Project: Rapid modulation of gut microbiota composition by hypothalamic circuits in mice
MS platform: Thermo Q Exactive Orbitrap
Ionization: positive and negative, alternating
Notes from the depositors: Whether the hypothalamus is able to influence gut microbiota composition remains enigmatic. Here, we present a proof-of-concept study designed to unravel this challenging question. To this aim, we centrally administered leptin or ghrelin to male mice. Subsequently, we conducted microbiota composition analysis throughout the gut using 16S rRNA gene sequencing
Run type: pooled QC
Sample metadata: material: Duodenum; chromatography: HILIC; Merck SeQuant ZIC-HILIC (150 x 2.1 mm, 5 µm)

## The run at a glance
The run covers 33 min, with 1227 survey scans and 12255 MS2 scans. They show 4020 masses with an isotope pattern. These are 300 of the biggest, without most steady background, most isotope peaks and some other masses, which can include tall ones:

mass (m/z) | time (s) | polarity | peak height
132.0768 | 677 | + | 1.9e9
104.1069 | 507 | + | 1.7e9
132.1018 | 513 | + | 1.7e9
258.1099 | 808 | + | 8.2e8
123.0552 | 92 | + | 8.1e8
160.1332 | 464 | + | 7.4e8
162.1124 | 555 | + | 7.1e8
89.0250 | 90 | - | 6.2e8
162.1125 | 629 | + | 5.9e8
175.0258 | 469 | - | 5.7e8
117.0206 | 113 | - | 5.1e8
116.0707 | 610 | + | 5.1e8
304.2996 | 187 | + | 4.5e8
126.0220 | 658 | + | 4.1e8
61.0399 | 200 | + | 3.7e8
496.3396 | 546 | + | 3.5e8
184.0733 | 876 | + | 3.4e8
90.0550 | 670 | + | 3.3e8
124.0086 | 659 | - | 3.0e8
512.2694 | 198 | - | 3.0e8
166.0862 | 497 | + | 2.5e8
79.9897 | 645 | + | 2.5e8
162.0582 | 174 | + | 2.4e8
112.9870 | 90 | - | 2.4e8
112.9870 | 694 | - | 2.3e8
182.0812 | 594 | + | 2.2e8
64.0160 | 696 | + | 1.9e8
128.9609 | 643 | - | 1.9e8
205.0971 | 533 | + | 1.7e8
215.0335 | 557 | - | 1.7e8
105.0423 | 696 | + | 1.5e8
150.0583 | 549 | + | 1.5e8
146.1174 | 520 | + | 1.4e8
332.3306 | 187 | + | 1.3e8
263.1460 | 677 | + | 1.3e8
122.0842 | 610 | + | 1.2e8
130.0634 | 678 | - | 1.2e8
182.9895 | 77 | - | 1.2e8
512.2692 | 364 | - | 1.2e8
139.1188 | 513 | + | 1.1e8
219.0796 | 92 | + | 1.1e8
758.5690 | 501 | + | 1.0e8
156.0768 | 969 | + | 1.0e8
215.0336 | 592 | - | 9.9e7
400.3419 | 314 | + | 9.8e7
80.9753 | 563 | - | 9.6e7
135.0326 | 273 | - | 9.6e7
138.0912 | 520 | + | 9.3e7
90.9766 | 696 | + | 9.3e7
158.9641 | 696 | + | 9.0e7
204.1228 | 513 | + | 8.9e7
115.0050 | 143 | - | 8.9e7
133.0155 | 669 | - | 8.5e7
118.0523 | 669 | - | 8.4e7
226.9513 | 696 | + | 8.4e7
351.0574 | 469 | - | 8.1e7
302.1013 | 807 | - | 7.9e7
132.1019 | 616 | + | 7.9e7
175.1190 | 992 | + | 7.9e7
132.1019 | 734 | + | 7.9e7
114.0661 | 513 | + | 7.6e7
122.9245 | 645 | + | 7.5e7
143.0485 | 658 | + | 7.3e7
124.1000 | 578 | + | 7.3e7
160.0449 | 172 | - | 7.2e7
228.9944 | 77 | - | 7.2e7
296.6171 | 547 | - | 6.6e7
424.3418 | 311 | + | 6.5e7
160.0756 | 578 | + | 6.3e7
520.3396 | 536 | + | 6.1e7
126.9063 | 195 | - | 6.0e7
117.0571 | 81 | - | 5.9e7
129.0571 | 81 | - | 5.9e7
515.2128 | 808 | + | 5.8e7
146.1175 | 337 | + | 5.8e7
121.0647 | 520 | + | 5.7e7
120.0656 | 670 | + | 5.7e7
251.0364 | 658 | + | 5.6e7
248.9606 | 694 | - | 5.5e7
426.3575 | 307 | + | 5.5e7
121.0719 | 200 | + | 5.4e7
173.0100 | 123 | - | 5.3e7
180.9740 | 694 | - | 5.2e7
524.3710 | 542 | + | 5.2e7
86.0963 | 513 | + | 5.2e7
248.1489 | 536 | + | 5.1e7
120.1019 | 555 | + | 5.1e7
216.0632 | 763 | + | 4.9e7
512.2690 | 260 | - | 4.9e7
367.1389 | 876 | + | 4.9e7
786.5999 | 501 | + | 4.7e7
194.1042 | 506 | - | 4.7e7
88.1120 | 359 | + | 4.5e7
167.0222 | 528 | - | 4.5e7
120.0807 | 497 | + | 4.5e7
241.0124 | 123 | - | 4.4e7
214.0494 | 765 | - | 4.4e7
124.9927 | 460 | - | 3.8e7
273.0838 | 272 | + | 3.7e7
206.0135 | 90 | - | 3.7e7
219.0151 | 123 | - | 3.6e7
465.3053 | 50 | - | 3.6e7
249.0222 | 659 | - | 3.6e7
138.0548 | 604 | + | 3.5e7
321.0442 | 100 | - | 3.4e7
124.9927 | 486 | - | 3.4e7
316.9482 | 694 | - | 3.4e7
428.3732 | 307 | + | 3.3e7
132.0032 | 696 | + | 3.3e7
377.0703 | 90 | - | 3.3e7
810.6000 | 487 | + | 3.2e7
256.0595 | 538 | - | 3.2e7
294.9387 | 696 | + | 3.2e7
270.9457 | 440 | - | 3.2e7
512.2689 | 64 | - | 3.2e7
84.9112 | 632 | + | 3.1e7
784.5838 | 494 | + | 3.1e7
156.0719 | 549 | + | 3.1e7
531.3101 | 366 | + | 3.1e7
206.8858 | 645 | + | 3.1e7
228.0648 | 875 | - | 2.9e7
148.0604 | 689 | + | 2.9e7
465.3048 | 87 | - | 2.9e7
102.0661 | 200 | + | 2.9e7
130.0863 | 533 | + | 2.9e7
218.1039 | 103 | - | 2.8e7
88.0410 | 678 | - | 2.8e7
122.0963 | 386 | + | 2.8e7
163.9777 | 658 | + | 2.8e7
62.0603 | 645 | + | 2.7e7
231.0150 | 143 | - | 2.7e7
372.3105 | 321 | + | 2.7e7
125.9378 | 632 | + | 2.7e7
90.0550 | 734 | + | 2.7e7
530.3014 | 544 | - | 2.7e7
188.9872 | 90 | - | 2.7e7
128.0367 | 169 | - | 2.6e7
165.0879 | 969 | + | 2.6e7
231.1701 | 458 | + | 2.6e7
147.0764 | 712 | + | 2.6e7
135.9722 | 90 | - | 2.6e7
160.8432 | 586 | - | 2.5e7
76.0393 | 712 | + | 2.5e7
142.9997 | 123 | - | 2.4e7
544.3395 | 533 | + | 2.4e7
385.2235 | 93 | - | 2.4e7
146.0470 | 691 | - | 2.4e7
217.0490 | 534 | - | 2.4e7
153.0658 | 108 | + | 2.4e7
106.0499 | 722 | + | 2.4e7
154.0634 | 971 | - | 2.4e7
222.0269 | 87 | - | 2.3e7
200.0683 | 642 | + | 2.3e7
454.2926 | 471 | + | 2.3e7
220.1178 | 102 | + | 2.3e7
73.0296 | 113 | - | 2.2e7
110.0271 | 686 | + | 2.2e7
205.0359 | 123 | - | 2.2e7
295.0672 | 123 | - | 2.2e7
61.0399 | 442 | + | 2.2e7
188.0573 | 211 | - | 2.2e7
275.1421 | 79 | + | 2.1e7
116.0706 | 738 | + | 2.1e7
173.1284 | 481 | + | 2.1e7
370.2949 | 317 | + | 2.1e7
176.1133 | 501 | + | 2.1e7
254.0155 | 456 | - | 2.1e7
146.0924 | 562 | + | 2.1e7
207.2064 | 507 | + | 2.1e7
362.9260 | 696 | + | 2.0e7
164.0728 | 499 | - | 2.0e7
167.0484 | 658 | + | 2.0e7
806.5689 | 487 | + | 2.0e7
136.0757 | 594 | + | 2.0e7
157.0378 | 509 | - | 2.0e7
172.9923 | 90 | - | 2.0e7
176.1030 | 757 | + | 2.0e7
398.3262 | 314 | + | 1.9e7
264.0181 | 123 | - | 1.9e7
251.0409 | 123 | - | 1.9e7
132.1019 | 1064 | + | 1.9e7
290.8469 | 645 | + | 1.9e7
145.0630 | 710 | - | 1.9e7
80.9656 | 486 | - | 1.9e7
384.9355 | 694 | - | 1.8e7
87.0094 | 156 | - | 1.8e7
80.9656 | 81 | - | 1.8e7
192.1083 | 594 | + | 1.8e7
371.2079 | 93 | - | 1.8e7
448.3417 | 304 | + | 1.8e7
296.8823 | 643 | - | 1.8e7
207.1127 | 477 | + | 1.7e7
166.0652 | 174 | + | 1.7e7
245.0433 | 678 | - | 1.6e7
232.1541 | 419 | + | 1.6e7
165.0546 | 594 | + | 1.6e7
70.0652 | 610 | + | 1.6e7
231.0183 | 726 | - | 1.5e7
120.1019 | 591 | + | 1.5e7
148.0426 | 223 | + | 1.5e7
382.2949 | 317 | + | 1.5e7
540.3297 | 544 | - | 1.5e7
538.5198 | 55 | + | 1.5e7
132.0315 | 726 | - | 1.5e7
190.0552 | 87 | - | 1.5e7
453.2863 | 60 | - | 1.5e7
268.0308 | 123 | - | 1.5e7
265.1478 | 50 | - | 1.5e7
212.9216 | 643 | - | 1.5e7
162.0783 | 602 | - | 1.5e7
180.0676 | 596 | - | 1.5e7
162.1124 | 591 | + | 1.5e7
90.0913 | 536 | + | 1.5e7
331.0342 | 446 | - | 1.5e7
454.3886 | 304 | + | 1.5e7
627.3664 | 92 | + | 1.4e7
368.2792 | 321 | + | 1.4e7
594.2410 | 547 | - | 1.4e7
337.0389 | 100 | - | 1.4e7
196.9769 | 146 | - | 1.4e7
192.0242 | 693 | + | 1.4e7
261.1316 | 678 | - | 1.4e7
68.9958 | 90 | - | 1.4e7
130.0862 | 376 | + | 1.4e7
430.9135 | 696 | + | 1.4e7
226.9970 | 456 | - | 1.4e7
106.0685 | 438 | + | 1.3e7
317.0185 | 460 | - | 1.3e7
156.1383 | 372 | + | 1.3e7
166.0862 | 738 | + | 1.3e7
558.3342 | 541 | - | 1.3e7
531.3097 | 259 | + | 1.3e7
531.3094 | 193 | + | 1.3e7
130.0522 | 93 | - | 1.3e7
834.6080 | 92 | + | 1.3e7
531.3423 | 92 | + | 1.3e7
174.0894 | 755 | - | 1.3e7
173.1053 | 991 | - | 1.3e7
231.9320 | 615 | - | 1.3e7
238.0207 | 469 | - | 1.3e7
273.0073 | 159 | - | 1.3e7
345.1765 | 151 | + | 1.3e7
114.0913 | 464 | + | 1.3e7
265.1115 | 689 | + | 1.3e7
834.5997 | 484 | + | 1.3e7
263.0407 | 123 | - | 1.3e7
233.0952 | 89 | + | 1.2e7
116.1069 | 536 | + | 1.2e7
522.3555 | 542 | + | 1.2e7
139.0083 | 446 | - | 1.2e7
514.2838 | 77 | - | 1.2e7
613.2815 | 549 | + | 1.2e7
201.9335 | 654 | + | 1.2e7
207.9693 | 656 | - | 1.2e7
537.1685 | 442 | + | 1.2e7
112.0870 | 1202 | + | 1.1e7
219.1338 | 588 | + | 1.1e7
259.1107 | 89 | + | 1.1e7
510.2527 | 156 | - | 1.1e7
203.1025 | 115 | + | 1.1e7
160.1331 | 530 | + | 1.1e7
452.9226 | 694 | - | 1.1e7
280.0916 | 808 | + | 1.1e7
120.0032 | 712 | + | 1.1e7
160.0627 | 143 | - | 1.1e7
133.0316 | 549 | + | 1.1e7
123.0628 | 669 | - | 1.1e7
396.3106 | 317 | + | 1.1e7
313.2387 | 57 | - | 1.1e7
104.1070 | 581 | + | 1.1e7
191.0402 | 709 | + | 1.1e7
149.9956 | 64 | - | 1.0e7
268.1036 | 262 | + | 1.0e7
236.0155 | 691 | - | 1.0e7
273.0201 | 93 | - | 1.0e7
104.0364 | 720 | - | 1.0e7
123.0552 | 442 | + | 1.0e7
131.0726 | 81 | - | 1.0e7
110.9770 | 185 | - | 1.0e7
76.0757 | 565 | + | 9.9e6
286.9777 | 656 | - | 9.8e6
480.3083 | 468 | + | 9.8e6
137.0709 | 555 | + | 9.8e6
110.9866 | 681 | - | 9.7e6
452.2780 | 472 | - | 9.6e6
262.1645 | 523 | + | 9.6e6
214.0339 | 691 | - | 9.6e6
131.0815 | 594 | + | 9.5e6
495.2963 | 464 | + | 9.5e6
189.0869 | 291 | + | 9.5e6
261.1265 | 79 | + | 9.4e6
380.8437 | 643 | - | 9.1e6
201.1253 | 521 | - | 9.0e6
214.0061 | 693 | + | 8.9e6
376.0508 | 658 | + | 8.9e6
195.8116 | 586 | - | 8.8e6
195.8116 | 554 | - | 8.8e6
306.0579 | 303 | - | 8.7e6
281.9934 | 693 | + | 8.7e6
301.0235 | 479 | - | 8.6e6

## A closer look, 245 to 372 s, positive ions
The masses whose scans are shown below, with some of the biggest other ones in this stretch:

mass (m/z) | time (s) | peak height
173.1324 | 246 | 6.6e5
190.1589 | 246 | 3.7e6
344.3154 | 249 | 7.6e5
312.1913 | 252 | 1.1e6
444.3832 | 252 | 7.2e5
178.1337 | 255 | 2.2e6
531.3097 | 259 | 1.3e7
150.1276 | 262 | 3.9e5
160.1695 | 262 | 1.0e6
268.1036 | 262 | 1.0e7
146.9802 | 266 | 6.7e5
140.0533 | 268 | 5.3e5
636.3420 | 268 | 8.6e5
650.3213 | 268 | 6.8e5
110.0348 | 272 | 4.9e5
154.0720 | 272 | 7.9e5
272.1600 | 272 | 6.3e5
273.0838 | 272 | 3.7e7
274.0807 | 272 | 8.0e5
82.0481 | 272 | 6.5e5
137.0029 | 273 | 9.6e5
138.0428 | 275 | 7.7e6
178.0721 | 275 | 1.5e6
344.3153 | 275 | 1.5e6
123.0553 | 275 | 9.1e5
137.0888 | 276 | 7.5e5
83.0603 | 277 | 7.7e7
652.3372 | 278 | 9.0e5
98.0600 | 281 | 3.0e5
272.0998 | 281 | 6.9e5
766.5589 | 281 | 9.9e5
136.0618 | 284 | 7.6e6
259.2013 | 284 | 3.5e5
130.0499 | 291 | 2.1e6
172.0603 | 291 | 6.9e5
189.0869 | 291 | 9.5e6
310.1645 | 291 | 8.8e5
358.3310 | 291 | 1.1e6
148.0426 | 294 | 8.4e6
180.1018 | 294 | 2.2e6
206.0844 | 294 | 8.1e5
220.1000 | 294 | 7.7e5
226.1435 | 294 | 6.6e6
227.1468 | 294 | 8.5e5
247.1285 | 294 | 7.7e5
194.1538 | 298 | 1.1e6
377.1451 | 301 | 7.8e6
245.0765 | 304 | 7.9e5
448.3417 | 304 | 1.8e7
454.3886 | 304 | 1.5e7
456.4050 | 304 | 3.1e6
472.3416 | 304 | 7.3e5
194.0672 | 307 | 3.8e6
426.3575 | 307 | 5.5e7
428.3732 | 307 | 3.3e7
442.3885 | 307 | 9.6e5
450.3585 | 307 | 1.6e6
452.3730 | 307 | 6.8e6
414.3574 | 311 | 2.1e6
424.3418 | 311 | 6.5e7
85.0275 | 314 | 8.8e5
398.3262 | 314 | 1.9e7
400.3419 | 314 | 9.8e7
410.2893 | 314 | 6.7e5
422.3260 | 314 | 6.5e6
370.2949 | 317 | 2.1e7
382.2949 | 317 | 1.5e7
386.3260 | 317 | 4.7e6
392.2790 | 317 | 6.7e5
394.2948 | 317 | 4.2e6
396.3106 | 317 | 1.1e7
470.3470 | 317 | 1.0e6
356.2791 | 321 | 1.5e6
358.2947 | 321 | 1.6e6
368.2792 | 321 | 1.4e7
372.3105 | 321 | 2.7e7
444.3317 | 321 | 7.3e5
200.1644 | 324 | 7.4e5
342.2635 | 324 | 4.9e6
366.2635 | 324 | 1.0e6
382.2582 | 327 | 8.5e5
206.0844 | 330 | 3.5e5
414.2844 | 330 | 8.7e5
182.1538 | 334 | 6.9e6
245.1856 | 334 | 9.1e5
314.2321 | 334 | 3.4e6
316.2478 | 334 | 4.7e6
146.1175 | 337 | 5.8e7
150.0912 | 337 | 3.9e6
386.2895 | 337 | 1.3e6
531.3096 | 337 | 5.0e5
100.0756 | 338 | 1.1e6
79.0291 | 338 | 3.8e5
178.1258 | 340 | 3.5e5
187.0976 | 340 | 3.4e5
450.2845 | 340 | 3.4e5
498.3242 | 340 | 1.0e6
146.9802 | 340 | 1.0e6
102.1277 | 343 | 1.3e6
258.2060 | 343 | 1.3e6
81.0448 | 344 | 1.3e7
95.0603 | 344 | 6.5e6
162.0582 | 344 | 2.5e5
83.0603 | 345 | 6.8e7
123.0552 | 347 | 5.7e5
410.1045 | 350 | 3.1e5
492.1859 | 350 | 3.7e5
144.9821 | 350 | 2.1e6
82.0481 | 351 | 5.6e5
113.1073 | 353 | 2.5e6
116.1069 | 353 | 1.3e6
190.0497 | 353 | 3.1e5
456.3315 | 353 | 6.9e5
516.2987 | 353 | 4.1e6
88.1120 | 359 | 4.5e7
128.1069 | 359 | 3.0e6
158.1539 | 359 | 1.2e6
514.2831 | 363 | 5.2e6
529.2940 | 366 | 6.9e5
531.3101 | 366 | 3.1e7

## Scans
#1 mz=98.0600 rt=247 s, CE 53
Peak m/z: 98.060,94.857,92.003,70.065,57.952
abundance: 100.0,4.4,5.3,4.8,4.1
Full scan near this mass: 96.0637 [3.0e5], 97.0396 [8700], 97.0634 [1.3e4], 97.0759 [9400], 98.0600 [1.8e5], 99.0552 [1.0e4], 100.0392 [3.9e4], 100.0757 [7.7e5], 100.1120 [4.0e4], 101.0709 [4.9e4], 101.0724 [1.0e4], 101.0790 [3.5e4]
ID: Precursor loses CO to 70.065. Tentative composition C5H8NO+.

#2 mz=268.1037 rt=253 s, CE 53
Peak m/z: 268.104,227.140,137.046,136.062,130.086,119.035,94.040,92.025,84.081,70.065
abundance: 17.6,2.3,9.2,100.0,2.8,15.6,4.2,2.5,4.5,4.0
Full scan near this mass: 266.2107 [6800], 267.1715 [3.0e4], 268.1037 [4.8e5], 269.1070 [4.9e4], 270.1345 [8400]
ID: Precursor loses C5H8O4 to 136.062. Assigned product ions: 137.046 C5H5N4O+, 136.062 C5H6N5+, 119.035 C5H3N4+. Likely Adenosine, Nc1ncnc2c1ncn2C1OC(CO)C(O)C1O (C10H13N5O4, [M+H]+). Estimated probability 0.84. Class: Purine nucleosides.
Possible structures for C10H13N5O4 [M+H]+ (probability):
- 0.84 Adenosine, Nc1ncnc2c1ncn2C1OC(CO)C(O)C1O
- 0.16 not listed

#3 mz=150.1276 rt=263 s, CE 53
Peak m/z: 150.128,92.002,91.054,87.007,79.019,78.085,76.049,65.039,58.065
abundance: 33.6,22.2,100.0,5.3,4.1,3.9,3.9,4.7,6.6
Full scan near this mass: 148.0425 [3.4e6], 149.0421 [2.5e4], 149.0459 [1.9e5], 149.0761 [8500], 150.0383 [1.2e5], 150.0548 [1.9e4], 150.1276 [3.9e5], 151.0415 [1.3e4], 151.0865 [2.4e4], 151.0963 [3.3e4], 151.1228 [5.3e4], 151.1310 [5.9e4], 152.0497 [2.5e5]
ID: The ion is C10H16N+. Estimated probability 1.00. Class: Benzene and substituted derivatives.

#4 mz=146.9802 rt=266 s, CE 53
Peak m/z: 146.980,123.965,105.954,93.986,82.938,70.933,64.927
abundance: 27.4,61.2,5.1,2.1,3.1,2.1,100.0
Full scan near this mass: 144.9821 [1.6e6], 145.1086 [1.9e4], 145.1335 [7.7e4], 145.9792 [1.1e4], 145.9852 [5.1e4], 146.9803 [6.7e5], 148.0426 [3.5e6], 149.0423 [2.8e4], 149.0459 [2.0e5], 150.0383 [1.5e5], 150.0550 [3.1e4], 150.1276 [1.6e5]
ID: Reads as inorganic or metal-containing ion. Estimated probability 0.80.

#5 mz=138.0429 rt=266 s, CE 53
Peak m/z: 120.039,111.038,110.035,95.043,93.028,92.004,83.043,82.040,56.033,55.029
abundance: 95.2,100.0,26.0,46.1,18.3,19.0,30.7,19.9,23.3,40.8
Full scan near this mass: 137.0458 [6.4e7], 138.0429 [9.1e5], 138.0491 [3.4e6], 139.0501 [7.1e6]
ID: Small ions: 110.035 C4H4N3O+, 82.040 C3H4N3+, 55.029 C2H3N2+. The spectrum may be mixed.

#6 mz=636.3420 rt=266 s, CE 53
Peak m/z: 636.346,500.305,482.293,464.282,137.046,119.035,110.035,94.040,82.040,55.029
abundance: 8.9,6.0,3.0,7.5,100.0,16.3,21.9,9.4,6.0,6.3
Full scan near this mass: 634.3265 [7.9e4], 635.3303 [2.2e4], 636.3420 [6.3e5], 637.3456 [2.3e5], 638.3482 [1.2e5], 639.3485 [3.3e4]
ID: Small ions: 137.046 C5H5N4O+, 119.035 C5H3N4+, 110.035 C4H4N3O+, 94.040 C4H4N3+, 55.029 C2H3N2+.

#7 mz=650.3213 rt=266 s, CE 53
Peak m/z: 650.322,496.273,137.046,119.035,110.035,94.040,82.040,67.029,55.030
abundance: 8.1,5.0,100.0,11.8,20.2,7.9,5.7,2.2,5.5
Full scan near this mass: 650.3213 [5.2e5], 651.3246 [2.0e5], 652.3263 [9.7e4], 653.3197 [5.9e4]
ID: Small ions: 137.046 C5H5N4O+, 119.035 C5H3N4+, 110.035 C4H4N3O+, 94.040 C4H4N3+, 82.040 C3H4N3+. Formula candidates: C31H48N5O8S+ 0.45.

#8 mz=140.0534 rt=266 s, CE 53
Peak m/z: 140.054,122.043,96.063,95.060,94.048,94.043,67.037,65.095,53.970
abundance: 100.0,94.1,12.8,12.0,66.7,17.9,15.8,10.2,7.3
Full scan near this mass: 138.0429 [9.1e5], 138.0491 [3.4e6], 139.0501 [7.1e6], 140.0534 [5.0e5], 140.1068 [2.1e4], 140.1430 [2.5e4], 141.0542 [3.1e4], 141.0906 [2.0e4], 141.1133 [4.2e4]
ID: Precursor loses H2O to 122.043, CO2 to 96.063, CH2O2 to 94.048. The ion is C6H7N2O2+. What was isolated is the M+1 isotope of that ion.

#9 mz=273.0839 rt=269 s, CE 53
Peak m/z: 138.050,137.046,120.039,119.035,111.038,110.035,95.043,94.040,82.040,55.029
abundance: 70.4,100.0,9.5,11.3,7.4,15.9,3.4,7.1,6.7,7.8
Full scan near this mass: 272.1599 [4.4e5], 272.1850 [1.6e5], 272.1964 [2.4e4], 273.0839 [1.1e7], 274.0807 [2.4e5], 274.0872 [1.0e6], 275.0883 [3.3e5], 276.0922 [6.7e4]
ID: Fragments: 137.046 C5H5N4O+, 110.035 C4H4N3O+. Tentative composition C10H9N8O2+. Estimated probability 0.55.

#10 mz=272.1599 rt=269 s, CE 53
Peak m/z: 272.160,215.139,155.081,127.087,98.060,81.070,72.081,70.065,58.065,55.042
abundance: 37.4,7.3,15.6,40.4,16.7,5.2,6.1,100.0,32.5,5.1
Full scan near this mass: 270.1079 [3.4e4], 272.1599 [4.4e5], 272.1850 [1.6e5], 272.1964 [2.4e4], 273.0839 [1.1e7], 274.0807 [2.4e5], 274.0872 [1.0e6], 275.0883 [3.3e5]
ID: Assigned product ions: 215.139 C10H19N2O3+, 155.081 C7H11N2O2+, 127.087 C6H11N2O+, 98.060 C5H8NO+, 70.065 C4H8N+, 58.065 C3H8N+. [M+H]+ of C12H21N3O4; a weak lead is Gly-Pro-Val, CC(C)C(NC(=O)C1CCCN1C(=O)CN)C(=O)O or something close to it. Estimated probability 0.54.

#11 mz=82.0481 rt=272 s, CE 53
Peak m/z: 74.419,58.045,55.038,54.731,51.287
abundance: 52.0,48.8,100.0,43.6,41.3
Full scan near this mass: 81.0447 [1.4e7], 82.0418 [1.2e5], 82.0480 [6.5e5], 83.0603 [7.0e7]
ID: Precursor loses HCN to 55.038. The ion is C4H5N2+. What was isolated is the M+1 isotope of that ion.

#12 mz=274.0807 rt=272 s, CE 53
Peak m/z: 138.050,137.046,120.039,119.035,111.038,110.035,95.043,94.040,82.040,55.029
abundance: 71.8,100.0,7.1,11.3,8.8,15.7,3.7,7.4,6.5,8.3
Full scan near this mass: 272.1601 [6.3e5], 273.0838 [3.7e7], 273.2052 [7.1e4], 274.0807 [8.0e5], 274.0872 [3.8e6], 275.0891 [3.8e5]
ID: Small ions: 137.046 C5H5N4O+, 119.035 C5H3N4+, 110.035 C4H4N3O+, 94.040 C4H4N3+, 55.029 C2H3N2+. The spectrum may be mixed.

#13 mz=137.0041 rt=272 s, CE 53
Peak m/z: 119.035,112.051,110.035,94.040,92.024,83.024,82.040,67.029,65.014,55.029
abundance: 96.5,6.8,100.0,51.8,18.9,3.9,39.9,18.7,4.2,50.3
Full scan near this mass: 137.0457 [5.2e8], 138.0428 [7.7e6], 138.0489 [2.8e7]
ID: Small ions: 92.024 C4H2N3+. The spectrum may be mixed.

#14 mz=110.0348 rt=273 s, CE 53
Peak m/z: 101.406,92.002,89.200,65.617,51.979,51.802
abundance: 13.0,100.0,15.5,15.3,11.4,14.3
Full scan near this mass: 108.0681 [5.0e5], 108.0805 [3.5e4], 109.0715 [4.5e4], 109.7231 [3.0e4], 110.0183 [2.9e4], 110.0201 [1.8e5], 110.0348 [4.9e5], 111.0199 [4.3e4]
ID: Appears at about the same time as scan 9, whose fragments include this mass, so it may be a piece formed before the scan. From this scan alone: The ion is C4H4N3O+. Possibly formed in the source. Some main peaks are unassigned, so the spectrum may be mixed.

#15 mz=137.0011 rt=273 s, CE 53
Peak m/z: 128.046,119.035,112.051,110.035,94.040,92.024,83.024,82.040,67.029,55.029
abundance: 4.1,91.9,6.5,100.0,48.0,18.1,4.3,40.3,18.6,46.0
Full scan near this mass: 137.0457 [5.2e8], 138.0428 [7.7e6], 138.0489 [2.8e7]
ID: Small ions: 55.029 C2H3N2+. The spectrum may be mixed.

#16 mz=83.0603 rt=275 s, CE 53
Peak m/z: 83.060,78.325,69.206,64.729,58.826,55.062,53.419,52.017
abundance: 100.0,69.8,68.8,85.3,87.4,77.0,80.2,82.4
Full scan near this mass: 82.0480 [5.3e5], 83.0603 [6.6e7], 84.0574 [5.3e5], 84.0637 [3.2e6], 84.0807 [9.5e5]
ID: The ion is C4H7N2+. A better scan would help confirm this. Some main peaks are unassigned, so the spectrum may be mixed.

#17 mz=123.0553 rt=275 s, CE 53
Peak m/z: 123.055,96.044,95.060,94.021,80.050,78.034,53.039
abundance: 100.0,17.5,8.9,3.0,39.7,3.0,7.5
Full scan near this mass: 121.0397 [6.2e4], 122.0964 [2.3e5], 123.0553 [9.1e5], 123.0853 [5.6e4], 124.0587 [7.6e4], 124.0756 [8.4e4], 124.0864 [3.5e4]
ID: Precursor loses HCN to 96.044, CO to 95.060, HNCO to 80.050. Assigned product ions: 96.044 C5H6NO+, 95.060 C5H7N2+, 80.050 C5H6N+, 78.034 C5H4N+, 53.039 C4H5+. [M+H]+ of C6H6N2O; probably Nicotinamide, NC(=O)c1cccnc1 or a near isomer. Estimated probability 0.77. Class: Pyridines and derivatives.
Possible structures for C6H6N2O [M+H]+ (probability):
- 0.45 Nicotinamide, NC(=O)c1cccnc1
- 0.55 not listed

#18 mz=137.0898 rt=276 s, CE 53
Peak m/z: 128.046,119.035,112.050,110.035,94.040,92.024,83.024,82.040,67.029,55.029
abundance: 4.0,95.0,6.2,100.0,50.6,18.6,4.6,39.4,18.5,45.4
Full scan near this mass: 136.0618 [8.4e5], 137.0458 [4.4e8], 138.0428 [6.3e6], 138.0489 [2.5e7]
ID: No annotation. The spectrum may be mixed.

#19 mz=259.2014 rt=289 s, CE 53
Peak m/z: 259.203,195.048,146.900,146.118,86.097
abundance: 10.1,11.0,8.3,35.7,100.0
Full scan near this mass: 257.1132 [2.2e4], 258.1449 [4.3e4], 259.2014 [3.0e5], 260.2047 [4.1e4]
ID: Peaks explained: 146.118 C7H16NO2+, 86.097 C5H12N+. Likely formula C13H26N2O3 ([M+H]+, ion C13H27N2O3+). Estimated probability 0.79. Class: Carboxylic acids and derivatives.

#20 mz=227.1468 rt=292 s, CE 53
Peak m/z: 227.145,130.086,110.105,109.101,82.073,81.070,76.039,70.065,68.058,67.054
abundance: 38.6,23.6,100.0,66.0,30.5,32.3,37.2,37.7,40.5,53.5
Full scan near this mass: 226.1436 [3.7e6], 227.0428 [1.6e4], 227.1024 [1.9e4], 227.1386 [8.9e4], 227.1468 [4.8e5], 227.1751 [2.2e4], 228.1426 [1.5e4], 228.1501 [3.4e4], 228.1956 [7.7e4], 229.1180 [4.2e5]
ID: The ion is C12H20NO3+. Estimated probability 0.98. Class: Carboxylic acids and derivatives. What was isolated is the M+1 isotope of that ion.

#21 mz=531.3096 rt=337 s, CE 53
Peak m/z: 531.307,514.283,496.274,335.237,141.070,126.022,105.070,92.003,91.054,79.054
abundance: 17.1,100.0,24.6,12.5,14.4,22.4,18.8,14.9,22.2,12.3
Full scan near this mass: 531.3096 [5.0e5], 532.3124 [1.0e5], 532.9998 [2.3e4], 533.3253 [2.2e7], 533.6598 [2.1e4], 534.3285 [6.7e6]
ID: Precursor loses NH3 to 514.283. Tentative composition C26H47N2O7S+. Another ion of the same compound would help confirm this. Estimated probability 0.69.

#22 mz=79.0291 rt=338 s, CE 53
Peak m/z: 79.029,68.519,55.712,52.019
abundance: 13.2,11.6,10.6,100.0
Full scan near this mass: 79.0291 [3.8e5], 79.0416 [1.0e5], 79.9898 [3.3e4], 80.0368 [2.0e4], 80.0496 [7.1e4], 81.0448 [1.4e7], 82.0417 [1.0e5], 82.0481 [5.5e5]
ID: Precursor loses HCN to 52.019. Likely formula C4H2N2 ([M+H]+, ion C4H3N2+). A better scan would help confirm this. Estimated probability 0.83.
Possible structures for C4H2N2 [M+H]+ (probability):
- 0.10 fumaronitrile, N#CC=CC#N
- 0.90 not listed

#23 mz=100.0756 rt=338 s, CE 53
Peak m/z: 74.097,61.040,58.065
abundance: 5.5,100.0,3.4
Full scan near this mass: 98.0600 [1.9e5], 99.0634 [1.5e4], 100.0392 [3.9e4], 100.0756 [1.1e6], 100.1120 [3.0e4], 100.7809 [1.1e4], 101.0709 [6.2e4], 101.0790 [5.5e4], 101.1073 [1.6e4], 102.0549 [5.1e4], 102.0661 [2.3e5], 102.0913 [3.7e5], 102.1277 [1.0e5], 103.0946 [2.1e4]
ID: Tentative composition C5H10NO+. A better scan would help confirm this. Some main peaks are unassigned, so the spectrum may be mixed.

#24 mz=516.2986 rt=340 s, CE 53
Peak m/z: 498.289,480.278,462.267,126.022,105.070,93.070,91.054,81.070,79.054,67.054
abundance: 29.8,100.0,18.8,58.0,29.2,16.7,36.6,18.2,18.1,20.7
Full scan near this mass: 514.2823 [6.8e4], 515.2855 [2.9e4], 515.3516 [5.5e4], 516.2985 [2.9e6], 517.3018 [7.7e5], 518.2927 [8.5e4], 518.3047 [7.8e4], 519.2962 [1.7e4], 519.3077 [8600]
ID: Precursor loses H2O to 498.289, 2 H2O to 480.278, 3 H2O to 462.267. Fragments: 480.278 C26H42NO5S+, 126.022 C2H8NO3S+. [M+H]+ of C26H45NO7S; a weak lead is taurohyocholic acid, CC(CCC(=O)NCCS(=O)(=O)O)C1CCC2C3C(O)C(O)C4CC(O)CCC4(C)C3CCC12C or something close to it. Estimated probability 0.61. Class: Steroids and steroid derivatives.

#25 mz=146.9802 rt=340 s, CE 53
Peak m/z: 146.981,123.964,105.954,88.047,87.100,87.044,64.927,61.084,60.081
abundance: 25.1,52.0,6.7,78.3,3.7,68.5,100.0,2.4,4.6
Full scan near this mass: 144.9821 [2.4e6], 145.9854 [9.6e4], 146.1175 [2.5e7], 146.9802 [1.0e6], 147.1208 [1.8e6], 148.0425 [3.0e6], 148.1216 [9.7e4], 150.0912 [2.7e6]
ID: Reads as inorganic or metal-containing ion. A better scan would help confirm this. Estimated probability 0.78. The spectrum may be mixed.

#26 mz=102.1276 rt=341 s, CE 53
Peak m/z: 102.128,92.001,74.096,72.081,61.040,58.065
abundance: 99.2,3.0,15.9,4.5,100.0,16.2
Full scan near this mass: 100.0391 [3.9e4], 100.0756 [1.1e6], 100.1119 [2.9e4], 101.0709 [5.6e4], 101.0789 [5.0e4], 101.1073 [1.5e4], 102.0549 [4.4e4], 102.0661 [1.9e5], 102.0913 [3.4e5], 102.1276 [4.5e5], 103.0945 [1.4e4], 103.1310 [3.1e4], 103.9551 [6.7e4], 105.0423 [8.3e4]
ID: The ion is C6H16N+. The spectrum may be mixed.

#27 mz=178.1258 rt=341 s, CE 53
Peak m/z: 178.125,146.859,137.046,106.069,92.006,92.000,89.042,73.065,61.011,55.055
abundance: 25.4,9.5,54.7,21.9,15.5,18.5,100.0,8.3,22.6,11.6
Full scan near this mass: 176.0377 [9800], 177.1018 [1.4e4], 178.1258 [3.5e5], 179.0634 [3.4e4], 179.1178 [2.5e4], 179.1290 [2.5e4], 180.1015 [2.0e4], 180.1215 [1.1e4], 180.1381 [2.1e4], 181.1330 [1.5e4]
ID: [M+H]+ of C8H19NOS; best candidate, uncertain: 2-methyl-2-(3-methylsulfanylpropylamino)propan-1-ol, CSCCCNC(C)(C)CO. Estimated probability 0.61.
Possible structures for C8H19NOS [M+H]+ (probability):
- 0.61 2-methyl-2-(3-methylsulfanylpropylamino)propan-1-ol, CSCCCNC(C)(C)CO
- 0.39 not listed

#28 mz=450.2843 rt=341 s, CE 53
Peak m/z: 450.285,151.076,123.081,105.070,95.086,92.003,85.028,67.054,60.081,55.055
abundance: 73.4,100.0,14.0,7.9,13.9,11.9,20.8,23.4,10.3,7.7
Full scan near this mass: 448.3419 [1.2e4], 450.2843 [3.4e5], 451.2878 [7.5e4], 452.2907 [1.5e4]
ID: Assigned product ions: 151.076 C9H11O2+, 67.054 C5H7+. Tentative composition C25H40NO6+. Estimated probability 0.66.

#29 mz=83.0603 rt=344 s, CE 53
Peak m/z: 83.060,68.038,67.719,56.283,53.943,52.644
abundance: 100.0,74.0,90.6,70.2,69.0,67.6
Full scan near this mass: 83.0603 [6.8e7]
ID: The ion is C4H7N2+. A better scan would help confirm this. Some main peaks are unassigned, so the spectrum may be mixed.

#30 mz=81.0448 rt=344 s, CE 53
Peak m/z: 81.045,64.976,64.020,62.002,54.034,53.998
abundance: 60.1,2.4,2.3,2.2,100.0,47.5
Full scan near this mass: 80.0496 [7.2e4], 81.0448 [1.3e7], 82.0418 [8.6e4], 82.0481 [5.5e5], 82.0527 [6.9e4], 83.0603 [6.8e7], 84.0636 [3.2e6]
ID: Precursor loses HCN to 54.034. Likely formula C4H4N2 ([M+H]+, ion C4H5N2+). Estimated probability 0.80.
Possible structures for C4H4N2 [M+H]+ (probability):
- 0.37 Pyrazine, c1cnccn1
- 0.16 Pyrimidine, c1cncnc1
- 0.07 Pyridazine, c1ccnnc1
- 0.40 not listed

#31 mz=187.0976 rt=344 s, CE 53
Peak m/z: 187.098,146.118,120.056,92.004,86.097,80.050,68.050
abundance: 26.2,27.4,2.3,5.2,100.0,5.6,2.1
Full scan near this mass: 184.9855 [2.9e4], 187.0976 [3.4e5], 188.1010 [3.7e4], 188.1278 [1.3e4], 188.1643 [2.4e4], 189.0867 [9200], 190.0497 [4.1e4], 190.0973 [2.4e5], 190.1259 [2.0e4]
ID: Small ions: 80.050 C5H6N+.

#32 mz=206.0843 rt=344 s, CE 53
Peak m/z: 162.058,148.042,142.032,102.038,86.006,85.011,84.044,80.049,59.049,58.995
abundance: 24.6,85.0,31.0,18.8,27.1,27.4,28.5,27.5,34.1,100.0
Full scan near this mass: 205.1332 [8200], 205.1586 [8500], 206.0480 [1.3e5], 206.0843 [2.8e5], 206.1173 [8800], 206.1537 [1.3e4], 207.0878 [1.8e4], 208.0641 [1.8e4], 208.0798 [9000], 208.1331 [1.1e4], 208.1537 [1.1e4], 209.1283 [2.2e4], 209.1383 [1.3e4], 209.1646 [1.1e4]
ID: Fragments: 148.042 C5H10NO2S+, 59.049 C3H7O+, 58.995 C2H3S+. Tentative composition C8H16NO3S+. Estimated probability 0.87.

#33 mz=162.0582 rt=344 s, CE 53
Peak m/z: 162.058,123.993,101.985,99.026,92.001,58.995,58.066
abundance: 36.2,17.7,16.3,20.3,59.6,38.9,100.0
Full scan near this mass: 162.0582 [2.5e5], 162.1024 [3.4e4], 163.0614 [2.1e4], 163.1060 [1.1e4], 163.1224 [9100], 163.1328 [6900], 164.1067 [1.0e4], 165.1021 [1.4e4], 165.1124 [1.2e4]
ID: Likely formula C6H11NO2S ([M+H]+, ion C6H12NO2S+). Estimated probability 0.83. Class: Carboxylic acids and derivatives. A better scan would help confirm this.
Possible structures for C6H11NO2S [M+H]+ (probability):
- 0.37 CC1(C)NC(C(=O)O)CS1
- 0.15 2-ethyl-1,3-thiazolidine-4-carboxylic acid, CCC1NC(C(=O)O)CS1
- 0.09 6-methylthiomorpholine-3-carboxylic acid, CC1CNC(C(=O)O)CS1
- 0.39 not listed

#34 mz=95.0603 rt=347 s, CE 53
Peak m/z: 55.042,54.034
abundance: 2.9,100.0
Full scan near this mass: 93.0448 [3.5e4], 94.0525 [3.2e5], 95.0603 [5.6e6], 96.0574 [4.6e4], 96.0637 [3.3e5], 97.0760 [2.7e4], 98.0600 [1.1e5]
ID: The ion is C5H7N2+. Possibly formed in the source. Estimated probability 1.00.

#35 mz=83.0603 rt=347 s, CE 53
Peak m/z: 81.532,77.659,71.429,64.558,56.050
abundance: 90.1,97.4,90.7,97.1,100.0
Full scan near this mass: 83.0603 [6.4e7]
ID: Precursor loses HCN to 56.050. The ion is C4H7N2+. A better scan would help confirm this. Some main peaks are unassigned, so the spectrum may be mixed.

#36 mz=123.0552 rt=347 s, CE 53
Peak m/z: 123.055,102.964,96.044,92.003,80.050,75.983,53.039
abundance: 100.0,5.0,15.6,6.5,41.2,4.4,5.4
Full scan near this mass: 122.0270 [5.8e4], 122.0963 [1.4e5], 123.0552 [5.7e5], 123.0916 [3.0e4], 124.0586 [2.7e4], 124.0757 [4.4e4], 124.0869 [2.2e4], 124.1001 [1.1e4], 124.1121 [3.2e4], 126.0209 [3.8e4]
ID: Precursor loses HCN to 96.044, HNCO to 80.050. Assigned ions: 96.044 C5H6NO+, 80.050 C5H6N+, 53.039 C4H5+. Likely Nicotinamide, NC(=O)c1cccnc1 (C6H6N2O, [M+H]+). Estimated probability 0.88. Class: Pyridines and derivatives.
Possible structures for C6H6N2O [M+H]+ (probability):
- 0.88 Nicotinamide, NC(=O)c1cccnc1
- 0.04 Isonicotinamide, NC(=O)c1ccncc1
- 0.08 not listed

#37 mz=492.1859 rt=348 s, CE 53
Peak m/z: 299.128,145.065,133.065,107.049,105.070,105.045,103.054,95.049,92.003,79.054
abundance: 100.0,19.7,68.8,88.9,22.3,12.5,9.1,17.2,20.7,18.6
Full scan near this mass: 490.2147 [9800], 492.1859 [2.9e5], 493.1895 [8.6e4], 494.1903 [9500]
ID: Fragment formulas: 299.128 C18H19O4+, 133.065 C9H9O+, 107.049 C7H7O+, 105.070 C8H9+. Likely formula C24H26O10 ([M+NH4]+, ion C24H30NO10+). Estimated probability 0.95. Class: Lignan glycosides.
Possible structures for C24H26O10 [M+NH4]+ (probability):
- 0.15 Enterolactone 3''-glucuronide, O=C1OCC(Cc2cccc(OC3OC(C(=O)O)C(O)C(O)C3O)c2)C1Cc1cccc(O)c1
- 0.14 Enterolactone 3'-glucuronide, O=C1OCC(Cc2cccc(O)c2)C1Cc1cccc(OC2OC(C(=O)O)C(O)C(O)C2O)c1
- 0.71 not listed

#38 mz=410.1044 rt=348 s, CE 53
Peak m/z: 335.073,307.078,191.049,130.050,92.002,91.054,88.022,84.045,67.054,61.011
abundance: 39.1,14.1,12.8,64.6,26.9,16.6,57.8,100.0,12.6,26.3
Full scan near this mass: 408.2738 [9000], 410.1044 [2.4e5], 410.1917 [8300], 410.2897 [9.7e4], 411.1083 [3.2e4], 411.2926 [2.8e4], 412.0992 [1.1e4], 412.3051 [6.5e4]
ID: Precursor loses C2H5NO2 to 335.073. Fragments: 130.050 C5H8NO3+, 88.022 C3H6NS+, 84.045 C4H6NO+. Likely formula C14H23N3O7S2 ([M+H]+, ion C14H24N3O7S2+). Estimated probability 0.87.
Possible structures for C14H23N3O7S2 [M+H]+ (probability):
- 0.20 CSCSCC(NC(=O)CCC(NC(C)=O)C(=O)O)C(=O)NCC(=O)O (in silico)
- 0.05 CSCSCC(NC(=O)C(CCC(=O)O)NC(C)=O)C(=O)NCC(=O)O
- 0.75 not listed

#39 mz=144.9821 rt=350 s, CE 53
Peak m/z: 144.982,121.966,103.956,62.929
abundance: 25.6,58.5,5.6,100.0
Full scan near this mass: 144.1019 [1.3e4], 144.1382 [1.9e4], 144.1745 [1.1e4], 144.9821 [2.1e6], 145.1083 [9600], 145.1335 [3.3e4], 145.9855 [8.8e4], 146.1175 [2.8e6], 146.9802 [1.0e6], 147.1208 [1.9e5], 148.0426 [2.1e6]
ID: Reads as inorganic or metal-containing ion. Estimated probability 0.80.

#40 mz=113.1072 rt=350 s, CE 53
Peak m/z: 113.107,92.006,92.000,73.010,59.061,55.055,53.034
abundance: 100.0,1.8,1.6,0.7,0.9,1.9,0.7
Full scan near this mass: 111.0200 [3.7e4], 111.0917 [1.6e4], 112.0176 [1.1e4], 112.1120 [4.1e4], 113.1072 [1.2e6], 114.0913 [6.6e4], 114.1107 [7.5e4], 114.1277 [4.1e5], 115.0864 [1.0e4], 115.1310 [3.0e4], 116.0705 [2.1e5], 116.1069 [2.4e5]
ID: Peaks explained: 59.061 C2H7N2+, 55.055 C4H7+. Likely formula C6H12N2 ([M+H]+, ion C6H13N2+).

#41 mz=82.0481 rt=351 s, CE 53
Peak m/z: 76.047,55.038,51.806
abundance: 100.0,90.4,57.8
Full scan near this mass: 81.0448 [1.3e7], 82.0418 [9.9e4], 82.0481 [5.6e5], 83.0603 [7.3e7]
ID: Precursor loses HCN to 55.038. The ion is C4H5N2+. What was isolated is the M+1 isotope of that ion.

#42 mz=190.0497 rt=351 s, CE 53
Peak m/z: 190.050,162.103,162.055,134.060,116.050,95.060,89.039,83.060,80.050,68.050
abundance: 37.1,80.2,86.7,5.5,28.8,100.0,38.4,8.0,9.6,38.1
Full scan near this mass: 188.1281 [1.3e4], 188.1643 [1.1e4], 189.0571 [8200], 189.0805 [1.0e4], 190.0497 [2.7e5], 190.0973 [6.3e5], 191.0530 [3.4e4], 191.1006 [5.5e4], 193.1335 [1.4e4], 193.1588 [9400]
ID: Precursor loses CO to 162.055. Fragment formulas: 162.055 C9H8NO2+, 134.060 C8H8NO+, 116.050 C8H6N+, 89.039 C7H5+. Likely formula C10H7NO3 ([M+H]+, ion C10H8NO3+). The spectrum may be mixed.

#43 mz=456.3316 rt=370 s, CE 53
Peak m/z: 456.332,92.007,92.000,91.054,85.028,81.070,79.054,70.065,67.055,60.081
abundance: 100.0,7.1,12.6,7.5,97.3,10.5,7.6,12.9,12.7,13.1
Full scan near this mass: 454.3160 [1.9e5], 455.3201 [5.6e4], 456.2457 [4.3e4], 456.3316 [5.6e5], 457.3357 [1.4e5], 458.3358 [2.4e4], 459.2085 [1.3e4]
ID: Peaks explained: 85.028 C4H5O2+, 70.065 C4H8N+, 60.081 C3H10N+. acylcarnitine; CAR 18:2;O2; C25H45NO6; [M+H]+. Only the carbons, unsaturation and extra oxygens of the chain are known.

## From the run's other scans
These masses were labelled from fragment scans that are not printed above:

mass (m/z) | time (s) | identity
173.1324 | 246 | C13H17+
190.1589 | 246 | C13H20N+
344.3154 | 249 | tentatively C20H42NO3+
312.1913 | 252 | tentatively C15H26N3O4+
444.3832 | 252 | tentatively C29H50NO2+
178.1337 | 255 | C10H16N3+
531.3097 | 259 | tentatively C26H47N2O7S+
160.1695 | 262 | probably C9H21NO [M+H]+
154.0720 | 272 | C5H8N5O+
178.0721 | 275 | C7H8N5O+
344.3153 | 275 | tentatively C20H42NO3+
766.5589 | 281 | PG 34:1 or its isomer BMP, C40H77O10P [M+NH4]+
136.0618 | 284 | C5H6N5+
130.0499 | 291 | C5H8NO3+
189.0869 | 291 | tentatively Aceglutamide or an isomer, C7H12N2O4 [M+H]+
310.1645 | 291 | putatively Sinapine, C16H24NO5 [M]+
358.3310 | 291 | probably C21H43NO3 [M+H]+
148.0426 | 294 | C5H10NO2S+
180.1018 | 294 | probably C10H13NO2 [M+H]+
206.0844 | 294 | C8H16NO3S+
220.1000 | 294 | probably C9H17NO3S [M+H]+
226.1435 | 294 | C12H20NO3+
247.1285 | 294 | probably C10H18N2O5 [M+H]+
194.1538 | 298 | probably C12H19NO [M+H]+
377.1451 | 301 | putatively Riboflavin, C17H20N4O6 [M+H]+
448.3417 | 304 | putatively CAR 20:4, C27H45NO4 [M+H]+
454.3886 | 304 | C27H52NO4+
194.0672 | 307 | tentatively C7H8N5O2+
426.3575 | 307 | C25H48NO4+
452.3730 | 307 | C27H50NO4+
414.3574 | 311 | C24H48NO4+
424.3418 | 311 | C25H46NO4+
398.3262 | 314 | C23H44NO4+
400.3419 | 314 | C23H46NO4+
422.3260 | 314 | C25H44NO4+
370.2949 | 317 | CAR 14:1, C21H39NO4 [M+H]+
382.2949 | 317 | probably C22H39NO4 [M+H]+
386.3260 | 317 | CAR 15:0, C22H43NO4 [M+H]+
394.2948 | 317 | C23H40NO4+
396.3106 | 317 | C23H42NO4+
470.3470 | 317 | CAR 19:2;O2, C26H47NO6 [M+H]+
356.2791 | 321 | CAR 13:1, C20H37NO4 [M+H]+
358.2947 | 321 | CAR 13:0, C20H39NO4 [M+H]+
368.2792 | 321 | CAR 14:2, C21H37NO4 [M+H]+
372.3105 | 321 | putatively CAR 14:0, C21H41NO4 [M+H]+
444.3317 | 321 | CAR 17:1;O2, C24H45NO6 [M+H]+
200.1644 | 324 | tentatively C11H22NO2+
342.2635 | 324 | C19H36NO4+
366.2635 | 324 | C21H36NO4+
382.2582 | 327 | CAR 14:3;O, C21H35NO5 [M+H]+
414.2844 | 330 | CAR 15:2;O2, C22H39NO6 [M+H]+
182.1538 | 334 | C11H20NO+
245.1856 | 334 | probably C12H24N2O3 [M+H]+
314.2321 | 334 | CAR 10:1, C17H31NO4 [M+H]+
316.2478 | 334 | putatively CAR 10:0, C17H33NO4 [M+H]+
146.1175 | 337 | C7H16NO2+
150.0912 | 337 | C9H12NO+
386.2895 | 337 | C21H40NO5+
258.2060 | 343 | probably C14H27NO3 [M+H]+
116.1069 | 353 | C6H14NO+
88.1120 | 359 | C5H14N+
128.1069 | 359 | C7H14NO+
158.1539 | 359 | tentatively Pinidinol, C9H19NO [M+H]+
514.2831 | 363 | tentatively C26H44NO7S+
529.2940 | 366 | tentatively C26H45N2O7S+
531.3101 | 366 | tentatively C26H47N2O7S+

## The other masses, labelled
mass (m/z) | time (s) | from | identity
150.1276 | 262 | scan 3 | C10H16N+
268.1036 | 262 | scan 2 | likely Adenosine, C10H13N5O4 [M+H]+
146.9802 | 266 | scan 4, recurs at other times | probably an inorganic or metal-containing ion (perhaps background, or a peak's tail)
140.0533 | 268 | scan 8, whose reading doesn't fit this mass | unknown
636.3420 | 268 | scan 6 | unknown
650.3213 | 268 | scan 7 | unknown
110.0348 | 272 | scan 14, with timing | C4H4N3O+, probably an in-source fragment of the molecule that gives 273.0838 (tentatively C10H9N8O2+)
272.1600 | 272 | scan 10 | tentatively Gly-Pro-Val or an isomer, C12H21N3O4 [M+H]+
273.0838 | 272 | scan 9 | tentatively C10H9N8O2+
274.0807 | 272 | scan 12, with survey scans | probably an isotope peak of 273.0838
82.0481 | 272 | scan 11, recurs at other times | perhaps an isotope peak of C4H5N2+ (perhaps background, or a peak's tail)
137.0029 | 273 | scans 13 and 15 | unknown
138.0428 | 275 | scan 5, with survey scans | probably an isotope peak of 137.0457
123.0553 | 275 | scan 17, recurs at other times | likely Nicotinamide or an isomer, C6H6N2O [M+H]+ (perhaps background, or a peak's tail)
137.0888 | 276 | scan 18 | unknown
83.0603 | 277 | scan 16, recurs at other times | probably C4H7N2+ (the spectrum may be mixed) (perhaps background, or a peak's tail)
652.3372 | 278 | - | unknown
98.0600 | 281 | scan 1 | tentatively C5H8NO+
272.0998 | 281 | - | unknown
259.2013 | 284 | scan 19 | probably C13H26N2O3 [M+H]+
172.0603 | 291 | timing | probably [M+H-NH3]+ of the molecule that gives 189.0869 (tentatively Aceglutamide or an isomer)
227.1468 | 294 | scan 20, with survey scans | probably an isotope peak of 226.1435
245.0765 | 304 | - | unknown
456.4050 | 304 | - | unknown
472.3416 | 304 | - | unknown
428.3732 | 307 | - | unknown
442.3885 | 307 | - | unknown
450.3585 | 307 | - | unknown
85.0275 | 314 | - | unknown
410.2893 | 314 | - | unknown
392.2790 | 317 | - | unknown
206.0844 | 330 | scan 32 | tentatively C8H16NO3S+
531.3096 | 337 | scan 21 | tentatively C26H47N2O7S+
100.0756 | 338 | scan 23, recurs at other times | tentatively C5H10NO+ (the spectrum may be mixed) (perhaps background, or a peak's tail)
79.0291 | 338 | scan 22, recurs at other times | probably C4H2N2 [M+H]+ (perhaps background, or a peak's tail)
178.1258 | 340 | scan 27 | tentatively 2-methyl-2-(3-methylsulfanylpropylamino)propan-1-ol, C8H19NOS [M+H]+
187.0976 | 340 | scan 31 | unknown
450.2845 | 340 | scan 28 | tentatively C25H40NO6+
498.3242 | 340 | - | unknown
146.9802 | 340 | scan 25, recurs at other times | probably an inorganic or metal-containing ion (perhaps background, or a peak's tail)
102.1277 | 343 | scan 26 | probably C6H16N+ (the spectrum may be mixed)
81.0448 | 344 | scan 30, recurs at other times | probably C4H4N2 [M+H]+ (perhaps background, or a peak's tail)
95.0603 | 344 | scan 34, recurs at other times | C5H7N2+ (perhaps background, or a peak's tail)
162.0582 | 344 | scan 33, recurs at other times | probably C6H11NO2S [M+H]+ (perhaps background, or a peak's tail)
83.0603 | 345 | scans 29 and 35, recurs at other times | probably C4H7N2+ (the spectrum may be mixed) (perhaps background, or a peak's tail)
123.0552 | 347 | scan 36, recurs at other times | likely Nicotinamide, C6H6N2O [M+H]+ (perhaps background, or a peak's tail)
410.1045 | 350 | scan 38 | probably C14H23N3O7S2 [M+H]+
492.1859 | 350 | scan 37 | probably C24H26O10 [M+NH4]+
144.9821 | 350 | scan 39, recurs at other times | probably an inorganic or metal-containing ion (perhaps background, or a peak's tail)
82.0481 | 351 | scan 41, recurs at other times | perhaps an isotope peak of C4H5N2+ (perhaps background, or a peak's tail)
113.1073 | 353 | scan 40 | probably C6H12N2 [M+H]+
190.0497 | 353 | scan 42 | probably C10H7NO3 [M+H]+ (the spectrum may be mixed)
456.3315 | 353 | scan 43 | CAR 18:2;O2, C25H45NO6 [M+H]+
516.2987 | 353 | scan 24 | tentatively taurohyocholic acid or an isomer, C26H45NO7S [M+H]+

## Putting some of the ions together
- At 291 s, 2 masses probably come from one molecule, tentatively Aceglutamide or an isomer (C7H12N2O4): 189.0869 [M+H]+ and 172.0603 [M+H-NH3]+.